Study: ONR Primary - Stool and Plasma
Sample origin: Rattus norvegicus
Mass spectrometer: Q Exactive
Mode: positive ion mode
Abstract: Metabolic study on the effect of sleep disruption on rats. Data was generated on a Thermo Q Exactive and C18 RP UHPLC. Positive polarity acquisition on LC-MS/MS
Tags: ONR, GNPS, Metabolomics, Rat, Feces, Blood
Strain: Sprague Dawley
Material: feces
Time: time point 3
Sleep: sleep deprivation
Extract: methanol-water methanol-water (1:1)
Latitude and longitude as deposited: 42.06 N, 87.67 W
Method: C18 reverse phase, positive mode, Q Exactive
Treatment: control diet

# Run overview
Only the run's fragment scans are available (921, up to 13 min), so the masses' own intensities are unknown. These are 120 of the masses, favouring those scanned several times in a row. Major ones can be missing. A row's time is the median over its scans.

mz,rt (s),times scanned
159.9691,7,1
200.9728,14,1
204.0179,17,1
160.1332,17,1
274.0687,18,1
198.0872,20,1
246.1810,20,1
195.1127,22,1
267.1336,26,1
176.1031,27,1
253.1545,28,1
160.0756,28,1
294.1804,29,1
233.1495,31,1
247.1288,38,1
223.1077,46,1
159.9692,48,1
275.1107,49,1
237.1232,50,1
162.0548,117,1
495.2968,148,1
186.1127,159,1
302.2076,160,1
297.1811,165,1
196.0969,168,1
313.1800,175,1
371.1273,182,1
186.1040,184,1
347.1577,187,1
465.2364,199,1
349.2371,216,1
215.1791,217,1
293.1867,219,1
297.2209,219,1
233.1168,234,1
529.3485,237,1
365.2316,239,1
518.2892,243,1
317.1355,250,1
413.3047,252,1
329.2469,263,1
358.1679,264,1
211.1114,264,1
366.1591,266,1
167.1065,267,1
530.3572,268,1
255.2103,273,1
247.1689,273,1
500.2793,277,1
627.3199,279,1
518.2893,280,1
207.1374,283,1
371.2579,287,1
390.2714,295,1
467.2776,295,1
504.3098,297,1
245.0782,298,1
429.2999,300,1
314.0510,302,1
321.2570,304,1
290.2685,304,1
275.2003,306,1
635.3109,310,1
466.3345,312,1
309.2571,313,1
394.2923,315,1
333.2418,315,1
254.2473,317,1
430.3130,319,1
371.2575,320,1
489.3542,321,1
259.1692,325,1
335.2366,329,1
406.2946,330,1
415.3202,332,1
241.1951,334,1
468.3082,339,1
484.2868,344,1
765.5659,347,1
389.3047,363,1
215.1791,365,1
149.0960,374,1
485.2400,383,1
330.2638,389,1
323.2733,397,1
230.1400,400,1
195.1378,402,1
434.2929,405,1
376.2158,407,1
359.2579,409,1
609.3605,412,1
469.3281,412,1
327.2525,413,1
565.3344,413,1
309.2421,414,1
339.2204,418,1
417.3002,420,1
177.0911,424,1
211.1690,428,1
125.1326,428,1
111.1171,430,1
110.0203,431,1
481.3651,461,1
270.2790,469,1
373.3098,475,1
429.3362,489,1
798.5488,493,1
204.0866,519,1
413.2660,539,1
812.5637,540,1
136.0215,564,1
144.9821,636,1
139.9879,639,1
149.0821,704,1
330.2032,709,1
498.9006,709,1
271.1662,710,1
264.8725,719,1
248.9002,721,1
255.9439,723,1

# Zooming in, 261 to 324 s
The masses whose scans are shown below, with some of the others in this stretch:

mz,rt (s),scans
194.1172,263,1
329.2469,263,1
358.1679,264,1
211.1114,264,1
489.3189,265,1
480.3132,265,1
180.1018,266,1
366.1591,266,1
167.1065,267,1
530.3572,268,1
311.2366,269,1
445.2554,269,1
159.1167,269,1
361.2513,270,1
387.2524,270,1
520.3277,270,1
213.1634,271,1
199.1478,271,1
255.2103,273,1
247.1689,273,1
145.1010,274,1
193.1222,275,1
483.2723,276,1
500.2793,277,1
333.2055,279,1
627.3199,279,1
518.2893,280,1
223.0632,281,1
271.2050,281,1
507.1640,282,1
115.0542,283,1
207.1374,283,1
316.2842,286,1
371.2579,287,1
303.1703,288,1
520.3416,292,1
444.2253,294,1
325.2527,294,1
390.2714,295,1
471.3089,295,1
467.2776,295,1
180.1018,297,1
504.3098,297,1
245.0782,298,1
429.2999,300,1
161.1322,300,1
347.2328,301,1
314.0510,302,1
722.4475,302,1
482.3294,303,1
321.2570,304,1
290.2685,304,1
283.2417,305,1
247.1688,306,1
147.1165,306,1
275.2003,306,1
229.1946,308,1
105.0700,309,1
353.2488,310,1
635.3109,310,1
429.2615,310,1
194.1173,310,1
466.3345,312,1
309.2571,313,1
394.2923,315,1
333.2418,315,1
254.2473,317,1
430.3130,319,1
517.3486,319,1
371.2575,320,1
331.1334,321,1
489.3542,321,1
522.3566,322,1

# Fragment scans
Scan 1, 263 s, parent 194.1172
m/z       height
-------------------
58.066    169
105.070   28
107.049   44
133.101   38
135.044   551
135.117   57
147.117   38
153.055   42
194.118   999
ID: Composition C11H16NO2+; not identified further. Confidence 1.00.
Peak formulas, by exact mass: 58.066 C3H8N+ | 105.070 C8H9+ loss of C3H7NO2 | 107.049 C7H7O+ loss of C4H9NO | 133.101 C10H13+ loss of CH3NO2 | 135.044 C8H7O2+ loss of C3H9N | 135.117 C10H15+ loss of CHNO2 | 194.118 precursor

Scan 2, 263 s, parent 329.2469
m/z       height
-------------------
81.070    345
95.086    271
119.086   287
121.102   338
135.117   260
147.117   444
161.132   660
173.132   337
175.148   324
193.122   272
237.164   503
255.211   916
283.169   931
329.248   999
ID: By mass alone: 173.132 C13H17+, 161.132 C12H17+, 147.117 C11H15+, 135.117 C10H15+, 121.102 C9H13+, 119.086 C9H11+, 95.086 C7H11+, 81.070 C6H9+.

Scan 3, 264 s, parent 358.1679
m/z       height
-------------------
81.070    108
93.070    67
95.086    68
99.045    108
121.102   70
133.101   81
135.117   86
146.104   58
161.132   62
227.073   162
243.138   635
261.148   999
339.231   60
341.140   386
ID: C17H28NO5S+; most likely C17H24O5S as [M+NH4]+. No structure assigned. Confidence 0.92.
Peak formulas, by exact mass: 81.070 C6H9+ | 93.070 C7H9+ | 95.086 C7H11+ | 99.045 C5H7O2+ | 121.102 C9H13+ | 133.101 C10H13+ | 135.117 C10H15+ | 161.132 C12H17+ | 227.073 C11H15O3S+ | 243.138 C16H19O2+ | 261.148 C16H21O3+

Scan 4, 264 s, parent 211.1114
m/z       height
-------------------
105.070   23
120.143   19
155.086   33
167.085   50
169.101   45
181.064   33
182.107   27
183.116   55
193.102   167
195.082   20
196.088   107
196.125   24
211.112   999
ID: C15H15O+; most likely C15H14O as [M+H]+. No structure assigned. Confidence 0.84.
Peak formulas, by exact mass: 105.070 C8H9+ | 155.086 C12H11+ loss of C3H4O | 167.085 C13H11+ loss of C2H4O | 169.101 C13H13+ loss of C2H2O | 183.116 C14H15+ loss of CO | 193.102 C15H13+ loss of H2O | 195.082 C14H11O+ loss of CH4 | 196.088 C14H12O+• | 211.112 precursor

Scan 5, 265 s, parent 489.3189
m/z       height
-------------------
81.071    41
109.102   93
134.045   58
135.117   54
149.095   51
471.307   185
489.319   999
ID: Tentative composition C27H46NaO6+. Confidence 0.72.
Peak formulas, by exact mass: 81.071 C6H9+ | 109.102 C8H13+ | 135.117 C10H15+ | 471.307 C27H44NaO5+ loss of H2O | 489.319 precursor

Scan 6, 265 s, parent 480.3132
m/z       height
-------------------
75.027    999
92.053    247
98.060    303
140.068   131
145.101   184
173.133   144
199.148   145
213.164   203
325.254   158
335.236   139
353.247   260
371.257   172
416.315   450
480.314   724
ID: C27H46NO4S+; most likely C27H45NO4S as [M+H]+. No structure assigned. This scan alone may not settle the call. Confidence 0.83.
Peak formulas, by exact mass: 75.027 C3H7S+ | 92.053 C3H10NS+ | 98.060 C5H8NO+ | 145.101 C11H13+ | 173.133 C13H17+ | 199.148 C15H19+ | 213.164 C16H21+ | 325.254 C23H33O+ | 335.236 C24H31O+ | 353.247 C24H33O2+ | 416.315 C26H42NO3+ loss of CH4OS | 480.314 precursor
Possible structures for C27H45NO4S [M+H]+ (probability): CSCCNC(=O)CCC(C)C1CCC2C3C(O)CC4CC(O)CCC4(C)C3CC(=O)C12C (in silico): 18% | other: 82%

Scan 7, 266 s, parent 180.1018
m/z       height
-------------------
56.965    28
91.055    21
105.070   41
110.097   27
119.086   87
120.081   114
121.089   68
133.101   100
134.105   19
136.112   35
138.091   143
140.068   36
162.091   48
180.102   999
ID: Composition C10H14NO2+; not identified further. Confidence 0.99.
Peak formulas, by exact mass: 91.055 C7H7+ loss of C3H7NO2 | 105.070 C8H9+ loss of C2H5NO2 | 110.097 C7H12N+ loss of C3H2O2 | 119.086 C9H11+ loss of CH3NO2 | 120.081 C8H10N+ loss of C2H4O2 | 121.089 C8H11N+• | 136.112 C9H14N+ loss of CO2 | 138.091 C8H12NO+ loss of C2H2O | 162.091 C10H12NO+ loss of H2O | 180.102 precursor

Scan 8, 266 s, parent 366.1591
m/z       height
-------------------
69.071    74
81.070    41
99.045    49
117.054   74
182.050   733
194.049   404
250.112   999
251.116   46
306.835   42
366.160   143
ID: C16H24N5O3S+; most likely C16H23N5O3S as [M+H]+. No structure assigned. Confidence 0.95. Likely class: Purine nucleosides.
Peak formulas, by exact mass: 69.071 C5H9+ | 81.070 C6H9+ | 99.045 C5H7O2+ | 117.054 C5H9O3+ | 182.050 C6H8N5S+ | 194.049 C7H8N5S+ | 250.112 C11H16N5S+ | 366.160 precursor
Possible structures for C16H23N5O3S [M+H]+ (probability): CSc1nc(NCC=C(C)C)c2ncn(C3CC(O)C(CO)O3)c2n1 (in silico): 19% | other: 81%

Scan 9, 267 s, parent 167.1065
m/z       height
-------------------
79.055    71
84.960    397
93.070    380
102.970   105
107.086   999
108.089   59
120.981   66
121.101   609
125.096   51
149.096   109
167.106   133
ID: Composition C10H15O2+; not identified further. Confidence 1.00.
Peak formulas, by exact mass: 79.055 C6H7+ loss of C4H8O2 | 93.070 C7H9+ loss of C3H6O2 | 107.086 C8H11+ loss of C2H4O2 | 121.101 C9H13+ loss of CH2O2 | 125.096 C8H13O+ loss of C2H2O | 149.096 C10H13O+ loss of H2O | 167.106 precursor

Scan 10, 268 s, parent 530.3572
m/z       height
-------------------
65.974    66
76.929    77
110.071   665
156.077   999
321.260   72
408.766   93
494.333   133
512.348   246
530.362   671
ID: [M+H]+ of His-CDCA (C30H47N3O5); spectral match. CC(CCC(=O)NC(Cc1c[nH]cn1)C(=O)O)C1CCC2C3C(O)CC4CC(O)CCC4(C)C3CCC12C Could also be His-HDCA (CC(CCC(=O)NC(Cc1c[nH]cn1)C(=O)O)C1CCC2C3CC(O)C4CC(O)CCC4(C)C3CCC12C).
Peak formulas, by exact mass: 110.071 C5H8N3+ | 156.077 C6H10N3O2+ | 512.348 C30H46N3O4+ loss of H2O | 530.362 precursor

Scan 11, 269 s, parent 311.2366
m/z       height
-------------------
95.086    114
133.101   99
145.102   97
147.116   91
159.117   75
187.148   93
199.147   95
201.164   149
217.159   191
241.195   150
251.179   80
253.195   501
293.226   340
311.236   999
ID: Composition C22H31O+; not identified further. Confidence 0.99.
Peak formulas, by exact mass: 95.086 C7H11+ | 133.101 C10H13+ | 145.102 C11H13+ | 147.116 C11H15+ | 159.117 C12H15+ | 187.148 C14H19+ | 199.147 C15H19+ | 201.164 C15H21+ | 217.159 C15H21O+ loss of C7H10 | 241.195 C18H25+ loss of C4H6O | 251.179 C19H23+ loss of C3H8O | 253.195 C19H25+ loss of C3H6O | 293.226 C22H29+ loss of H2O | 311.236 precursor
Possible structures for C22H32O2 [M+H-H2O]+ (probability): CC(C=O)C1CCC2C3=CC=C4CC(O)CCC4(C)C3CCC21C: 30% | CC#CC1(O)CCC2C3CCC4CC(=O)CCC4(C)C3CCC21C: 3% | other: 67%

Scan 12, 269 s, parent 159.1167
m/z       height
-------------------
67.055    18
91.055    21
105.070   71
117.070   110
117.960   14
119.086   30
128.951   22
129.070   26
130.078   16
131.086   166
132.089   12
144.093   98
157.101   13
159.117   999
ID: Composition C12H15+; not identified further. May be an in-source fragment. Confidence 1.00.
Peak formulas, by exact mass: 67.055 C5H7+ loss of C7H8 | 91.055 C7H7+ loss of C5H8 | 105.070 C8H9+ loss of C4H6 | 117.070 C9H9+ loss of C3H6 | 119.086 C9H11+ loss of C3H4 | 129.070 C10H9+ loss of C2H6 | 131.086 C10H11+ loss of C2H4 | 144.093 C11H12+• | 159.117 precursor

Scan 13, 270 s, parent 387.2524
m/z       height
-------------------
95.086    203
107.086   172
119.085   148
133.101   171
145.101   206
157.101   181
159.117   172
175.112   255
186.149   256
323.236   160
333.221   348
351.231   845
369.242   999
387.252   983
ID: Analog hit: Muricholic acid | CC(CCC(=O)O)C1CCC2C3C(O)C(O)C4CC(O)CCC4(C)C3CCC12C | [M+H-2H2O]+ | delta +13.9793 | +O -H2. That gives C24H35O4+. The formula is firmer than the structure.
Peak formulas, by exact mass: 95.086 C7H11+ | 107.086 C8H11+ | 119.085 C9H11+ | 133.101 C10H13+ | 145.101 C11H13+ | 157.101 C12H13+ | 159.117 C12H15+ | 175.112 C12H15O+ | 333.221 C24H29O+ loss of 3 H2O | 351.231 C24H31O2+ loss of 2 H2O | 369.242 C24H33O3+ loss of H2O | 387.252 precursor

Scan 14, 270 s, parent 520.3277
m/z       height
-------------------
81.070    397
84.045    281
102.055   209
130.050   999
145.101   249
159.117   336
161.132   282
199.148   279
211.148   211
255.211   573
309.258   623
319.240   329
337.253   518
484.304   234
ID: C29H46NO7+; most likely C29H45NO7 as [M+H]+. No structure assigned. Confidence 0.89. Likely class: Steroids and steroid derivatives.
Peak formulas, by exact mass: 81.070 C6H9+ | 84.045 C4H6NO+ | 102.055 C4H8NO2+ | 130.050 C5H8NO3+ | 145.101 C11H13+ | 159.117 C12H15+ | 161.132 C12H17+ | 199.148 C15H19+ | 211.148 C16H19+ | 255.211 C19H27+ | 309.258 C23H33+ | 337.253 C24H33O+ | 484.304 C29H42NO5+ loss of 2 H2O
Possible structures for C29H45NO7 [M+H]+ (probability): CC(=CCC(=O)NC(CCC(=O)O)C(=O)O)C1CCC2C3C(O)CC4CC(O)CCC4(C)C3CCC12C (in silico): 9% | CC(CCC(=O)NC(CCC(=O)O)C(=O)O)C1CCC2C3CCC4CC(O)CCC4(C)C3CC(=O)C12C (in silico): 5% | other: 86%

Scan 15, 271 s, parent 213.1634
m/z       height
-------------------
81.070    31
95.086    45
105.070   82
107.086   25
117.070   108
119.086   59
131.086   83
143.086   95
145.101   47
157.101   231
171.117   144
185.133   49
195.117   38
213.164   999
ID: Composition C16H21+; not identified further. Confidence 1.00.
Peak formulas, by exact mass: 81.070 C6H9+ | 95.086 C7H11+ | 105.070 C8H9+ | 107.086 C8H11+ | 117.070 C9H9+ loss of C7H12 | 119.086 C9H11+ loss of C7H10 | 131.086 C10H11+ loss of C6H10 | 143.086 C11H11+ loss of C5H10 | 145.101 C11H13+ loss of C5H8 | 157.101 C12H13+ loss of C4H8 | 171.117 C13H15+ loss of C3H6 | 185.133 C14H17+ loss of C2H4 | 213.164 precursor

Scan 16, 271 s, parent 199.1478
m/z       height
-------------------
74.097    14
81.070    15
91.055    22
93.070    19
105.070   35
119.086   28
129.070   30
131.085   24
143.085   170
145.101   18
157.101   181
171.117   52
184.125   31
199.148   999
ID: Composition C15H19+; not identified further. Confidence 1.00.
Peak formulas, by exact mass: 81.070 C6H9+ | 91.055 C7H7+ | 93.070 C7H9+ | 105.070 C8H9+ loss of C7H10 | 119.086 C9H11+ loss of C6H8 | 129.070 C10H9+ loss of C5H10 | 131.085 C10H11+ loss of C5H8 | 143.085 C11H11+ loss of C4H8 | 145.101 C11H13+ loss of C4H6 | 157.101 C12H13+ loss of C3H6 | 171.117 C13H15+ loss of C2H4 | 184.125 C14H16+• | 199.148 precursor

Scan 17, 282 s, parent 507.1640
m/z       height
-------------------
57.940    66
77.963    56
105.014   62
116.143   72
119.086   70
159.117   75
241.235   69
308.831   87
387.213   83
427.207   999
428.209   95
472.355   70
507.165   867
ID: Ranked ion formulas (unconfirmed): C20H31N2O11S+ 0.08. By mass alone: 159.117 C12H15+, 119.086 C9H11+.

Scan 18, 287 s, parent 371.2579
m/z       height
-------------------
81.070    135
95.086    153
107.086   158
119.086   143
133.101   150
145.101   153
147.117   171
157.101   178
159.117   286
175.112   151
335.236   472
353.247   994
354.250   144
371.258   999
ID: Composition C24H35O3+; not identified further. Confidence 1.00.
Peak formulas, by exact mass: 81.070 C6H9+ | 95.086 C7H11+ | 107.086 C8H11+ | 119.086 C9H11+ | 133.101 C10H13+ | 145.101 C11H13+ | 147.117 C11H15+ | 157.101 C12H13+ | 159.117 C12H15+ | 175.112 C12H15O+ | 335.236 C24H31O+ loss of 2 H2O | 353.247 C24H33O2+ loss of H2O | 371.258 precursor

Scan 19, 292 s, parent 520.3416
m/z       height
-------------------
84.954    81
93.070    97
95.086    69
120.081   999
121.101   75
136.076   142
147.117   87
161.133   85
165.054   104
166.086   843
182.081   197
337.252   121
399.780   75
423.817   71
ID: C33H46NO4+; most likely C33H49NO6 as [M+H-2H2O]+. No structure assigned. Confidence 0.73.
Peak formulas, by exact mass: 93.070 C7H9+ | 95.086 C7H11+ | 120.081 C8H10N+ | 121.101 C9H13+ | 136.076 C8H10NO+ | 147.117 C11H15+ | 161.133 C12H17+ | 165.054 C9H9O3+ | 166.086 C9H12NO2+ | 182.081 C9H12NO3+
Possible structures for C33H49NO6 [M+H-2H2O]+ (probability): Tyr-HDCA, CC(CCC(=O)NC(Cc1ccc(O)cc1)C(=O)O)C1CCC2C3CC(O)C4CC(O)CCC4(C)C3CCC12C (in silico): 16% | other: 84%

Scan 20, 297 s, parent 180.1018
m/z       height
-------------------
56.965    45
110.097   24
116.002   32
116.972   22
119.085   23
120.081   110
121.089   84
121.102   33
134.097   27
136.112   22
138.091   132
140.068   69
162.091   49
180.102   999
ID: Composition C10H14NO2+; not identified further. Confidence 0.99.
Peak formulas, by exact mass: 110.097 C7H12N+ loss of C3H2O2 | 119.085 C9H11+ loss of CH3NO2 | 120.081 C8H10N+ loss of C2H4O2 | 121.089 C8H11N+• | 121.102 C9H13+ loss of CHNO2 | 134.097 C9H12N+ loss of CH2O2 | 136.112 C9H14N+ loss of CO2 | 138.091 C8H12NO+ loss of C2H2O | 162.091 C10H12NO+ loss of H2O | 180.102 precursor

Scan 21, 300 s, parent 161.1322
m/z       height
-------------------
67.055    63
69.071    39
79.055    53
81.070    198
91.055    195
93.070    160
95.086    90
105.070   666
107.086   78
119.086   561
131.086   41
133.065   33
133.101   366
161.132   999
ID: Composition C12H17+; not identified further. Confidence 0.99.
Peak formulas, by exact mass: 67.055 C5H7+ loss of C7H10 | 69.071 C5H9+ loss of C7H8 | 79.055 C6H7+ loss of C6H10 | 81.070 C6H9+ loss of C6H8 | 91.055 C7H7+ loss of C5H10 | 93.070 C7H9+ loss of C5H8 | 95.086 C7H11+ loss of C5H6 | 105.070 C8H9+ loss of C4H8 | 107.086 C8H11+ loss of C4H6 | 119.086 C9H11+ loss of C3H6 | 131.086 C10H11+ loss of C2H6 | 133.101 C10H13+ loss of C2H4 | 161.132 precursor

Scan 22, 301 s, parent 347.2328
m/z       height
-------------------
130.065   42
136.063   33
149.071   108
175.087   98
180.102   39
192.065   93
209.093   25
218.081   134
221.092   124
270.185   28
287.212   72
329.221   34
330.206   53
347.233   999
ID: C20H31N2O3+; most likely C20H30N2O3 as [M+H]+. No structure assigned. Confidence 0.88.
Peak formulas, by exact mass: 130.065 C9H8N+ | 136.063 C7H8N2O+• | 149.071 C8H9N2O+ | 175.087 C10H11N2O+ | 180.102 C10H14NO2+ | 192.065 C10H10NO3+ | 209.093 C10H13N2O3+ | 218.081 C12H12NO3+ | 221.092 C11H13N2O3+ | 270.185 C18H24NO+ loss of C2H7NO2 | 287.212 C18H27N2O+ loss of C2H4O2 | 330.206 C20H28NO3+ loss of NH3 | 347.233 precursor

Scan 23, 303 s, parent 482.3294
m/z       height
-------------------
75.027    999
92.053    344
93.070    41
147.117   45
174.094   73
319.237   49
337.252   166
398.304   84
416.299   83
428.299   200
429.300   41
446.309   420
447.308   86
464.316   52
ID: C27H48NO4S+; most likely C27H47NO4S as [M+H]+. No structure assigned. Confidence 0.89.
Peak formulas, by exact mass: 75.027 C3H7S+ | 92.053 C3H10NS+ | 93.070 C7H9+ | 147.117 C11H15+ | 174.094 C8H16NOS+ | 337.252 C24H33O+ | 416.299 C26H42NOS+ | 428.299 C27H42NOS+ loss of 3 H2O | 446.309 C27H44NO2S+ loss of 2 H2O
Possible structures for C27H47NO4S [M+H]+ (probability): CSCCNC(=O)CCC(C)C1CCC2C3C(O)C(O)C4CC(O)CCC4(C)C3CCC12C: 45% | CSCCNC(=O)CCC(C)C1CCC2C3C(O)CC4CC(O)CCC4(C)C3CC(O)C12C: 21% | other: 34%

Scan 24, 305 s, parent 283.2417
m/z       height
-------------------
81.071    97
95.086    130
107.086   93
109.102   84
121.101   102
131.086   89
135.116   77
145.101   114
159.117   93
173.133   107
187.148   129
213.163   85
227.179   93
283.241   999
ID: Composition C21H31+; not identified further. Confidence 1.00.
Peak formulas, by exact mass: 81.071 C6H9+ | 95.086 C7H11+ | 107.086 C8H11+ | 109.102 C8H13+ | 121.101 C9H13+ | 131.086 C10H11+ | 135.116 C10H15+ | 145.101 C11H13+ | 159.117 C12H15+ | 173.133 C13H17+ | 187.148 C14H19+ loss of C7H12 | 213.163 C16H21+ loss of C5H10 | 227.179 C17H23+ loss of C4H8 | 283.241 precursor
Possible structures for C21H34O2 [M+H-2H2O]+ (probability): C=CC1CCC2C3C(O)CC4CC(O)CCC4(C)C3CCC12C: 11% | C=CC1CCC2C3CCC4CC(O)CCC4(C)C3CC(O)C12C: 6% | other: 83%

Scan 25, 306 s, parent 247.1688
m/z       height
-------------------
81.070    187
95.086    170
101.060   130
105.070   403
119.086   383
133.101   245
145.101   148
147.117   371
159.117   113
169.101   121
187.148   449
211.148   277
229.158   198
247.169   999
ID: Composition C16H23O2+; not identified further. Confidence 1.00.
Peak formulas, by exact mass: 81.070 C6H9+ | 95.086 C7H11+ | 101.060 C5H9O2+ | 105.070 C8H9+ | 119.086 C9H11+ | 133.101 C10H13+ | 145.101 C11H13+ | 147.117 C11H15+ | 159.117 C12H15+ loss of C4H8O2 | 169.101 C13H13+ | 187.148 C14H19+ loss of C2H4O2 | 211.148 C16H19+ loss of 2 H2O | 229.158 C16H21O+ loss of H2O | 247.169 precursor

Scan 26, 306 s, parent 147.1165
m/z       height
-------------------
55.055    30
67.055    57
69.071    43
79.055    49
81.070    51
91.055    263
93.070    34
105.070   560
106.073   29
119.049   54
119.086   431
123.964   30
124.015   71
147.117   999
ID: Composition C11H15+; not identified further. Confidence 1.00.
Peak formulas, by exact mass: 55.055 C4H7+ loss of C7H8 | 67.055 C5H7+ loss of C6H8 | 69.071 C5H9+ loss of C6H6 | 79.055 C6H7+ loss of C5H8 | 81.070 C6H9+ loss of C5H6 | 91.055 C7H7+ loss of C4H8 | 93.070 C7H9+ loss of C4H6 | 105.070 C8H9+ loss of C3H6 | 119.086 C9H11+ loss of C2H4 | 147.117 precursor

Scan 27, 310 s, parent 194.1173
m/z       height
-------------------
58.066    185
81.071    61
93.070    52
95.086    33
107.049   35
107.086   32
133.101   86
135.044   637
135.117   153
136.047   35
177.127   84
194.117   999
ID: Composition C11H16NO2+; not identified further. Confidence 1.00.
Peak formulas, by exact mass: 58.066 C3H8N+ | 81.071 C6H9+ | 93.070 C7H9+ | 95.086 C7H11+ loss of C4H5NO2 | 107.049 C7H7O+ loss of C4H9NO | 107.086 C8H11+ loss of C3H5NO2 | 133.101 C10H13+ loss of CH3NO2 | 135.044 C8H7O2+ loss of C3H9N | 135.117 C10H15+ loss of CHNO2 | 194.117 precursor

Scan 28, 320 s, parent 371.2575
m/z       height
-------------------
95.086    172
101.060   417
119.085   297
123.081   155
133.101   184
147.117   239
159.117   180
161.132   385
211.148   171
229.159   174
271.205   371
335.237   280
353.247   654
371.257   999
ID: Composition C24H35O3+; not identified further. Confidence 1.00. Likely class: Steroids and steroid derivatives.
Peak formulas, by exact mass: 95.086 C7H11+ | 101.060 C5H9O2+ | 119.085 C9H11+ | 123.081 C8H11O+ | 133.101 C10H13+ | 147.117 C11H15+ | 159.117 C12H15+ | 161.132 C12H17+ | 211.148 C16H19+ | 229.159 C16H21O+ | 335.237 C24H31O+ loss of 2 H2O | 353.247 C24H33O2+ loss of H2O | 371.257 precursor

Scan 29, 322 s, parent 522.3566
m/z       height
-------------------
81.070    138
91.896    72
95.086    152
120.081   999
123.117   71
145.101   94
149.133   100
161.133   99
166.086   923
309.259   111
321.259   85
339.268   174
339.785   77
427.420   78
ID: Composition C33H48NO4+; not identified further. Confidence 1.00.
Peak formulas, by exact mass: 81.070 C6H9+ | 95.086 C7H11+ | 120.081 C8H10N+ | 123.117 C9H15+ | 145.101 C11H13+ | 149.133 C11H17+ | 161.133 C12H17+ | 166.086 C9H12NO2+ | 309.259 C23H33+ | 321.259 C24H33+ | 339.268 C24H35O+

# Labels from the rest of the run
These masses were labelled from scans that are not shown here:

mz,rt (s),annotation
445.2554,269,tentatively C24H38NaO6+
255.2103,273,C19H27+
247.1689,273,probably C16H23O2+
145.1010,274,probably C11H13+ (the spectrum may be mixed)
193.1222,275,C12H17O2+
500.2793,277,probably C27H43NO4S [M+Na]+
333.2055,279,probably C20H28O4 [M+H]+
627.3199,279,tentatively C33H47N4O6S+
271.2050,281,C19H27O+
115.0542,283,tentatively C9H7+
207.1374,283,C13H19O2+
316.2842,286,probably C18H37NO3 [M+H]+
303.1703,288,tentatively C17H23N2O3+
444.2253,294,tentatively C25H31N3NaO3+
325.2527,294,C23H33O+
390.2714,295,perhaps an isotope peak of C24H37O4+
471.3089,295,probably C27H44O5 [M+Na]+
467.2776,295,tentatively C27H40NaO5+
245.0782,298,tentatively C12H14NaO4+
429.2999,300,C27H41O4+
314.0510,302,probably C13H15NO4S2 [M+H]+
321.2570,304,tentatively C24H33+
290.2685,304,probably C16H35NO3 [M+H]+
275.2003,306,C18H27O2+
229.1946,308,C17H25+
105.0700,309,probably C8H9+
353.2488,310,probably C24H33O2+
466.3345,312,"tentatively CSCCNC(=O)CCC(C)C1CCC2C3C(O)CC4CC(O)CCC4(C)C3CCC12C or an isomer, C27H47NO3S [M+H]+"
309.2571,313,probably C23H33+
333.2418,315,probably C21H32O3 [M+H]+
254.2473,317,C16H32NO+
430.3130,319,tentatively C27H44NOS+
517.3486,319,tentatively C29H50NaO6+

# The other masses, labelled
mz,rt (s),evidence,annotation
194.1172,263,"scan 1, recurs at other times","C11H16NO2+ (perhaps background, or a peak's tail)"
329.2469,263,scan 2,no label
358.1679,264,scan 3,probably C17H24O5S [M+NH4]+
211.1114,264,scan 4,probably C15H14O [M+H]+
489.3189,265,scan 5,tentatively C27H46NaO6+
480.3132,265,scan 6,probably C27H45NO4S [M+H]+
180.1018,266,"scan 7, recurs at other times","C10H14NO2+ (perhaps background, or a peak's tail)"
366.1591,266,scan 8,probably C16H23N5O3S [M+H]+
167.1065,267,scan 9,C10H15O2+
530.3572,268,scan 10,"putatively His-CDCA or an isomer, C30H47N3O5 [M+H]+"
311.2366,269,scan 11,C22H31O+
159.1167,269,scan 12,C12H15+
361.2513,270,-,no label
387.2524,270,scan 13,C24H35O4+
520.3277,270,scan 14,probably C29H45NO7 [M+H]+
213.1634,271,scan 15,C16H21+
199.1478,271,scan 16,C15H19+
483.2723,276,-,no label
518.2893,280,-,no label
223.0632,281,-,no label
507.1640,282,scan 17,no label
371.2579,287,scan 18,C24H35O3+
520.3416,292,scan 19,probably C33H49NO6 [M+H-2H2O]+
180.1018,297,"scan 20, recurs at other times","C10H14NO2+ (perhaps background, or a peak's tail)"
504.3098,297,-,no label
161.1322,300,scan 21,C12H17+
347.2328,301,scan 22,probably C20H30N2O3 [M+H]+
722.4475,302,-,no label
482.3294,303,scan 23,probably C27H47NO4S [M+H]+
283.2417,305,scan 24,C21H31+
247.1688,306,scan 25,C16H23O2+
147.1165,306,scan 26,C11H15+
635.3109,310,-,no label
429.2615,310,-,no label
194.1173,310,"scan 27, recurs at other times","C11H16NO2+ (perhaps background, or a peak's tail)"
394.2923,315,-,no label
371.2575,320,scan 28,C24H35O3+
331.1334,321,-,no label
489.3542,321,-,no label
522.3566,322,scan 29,C33H48NO4+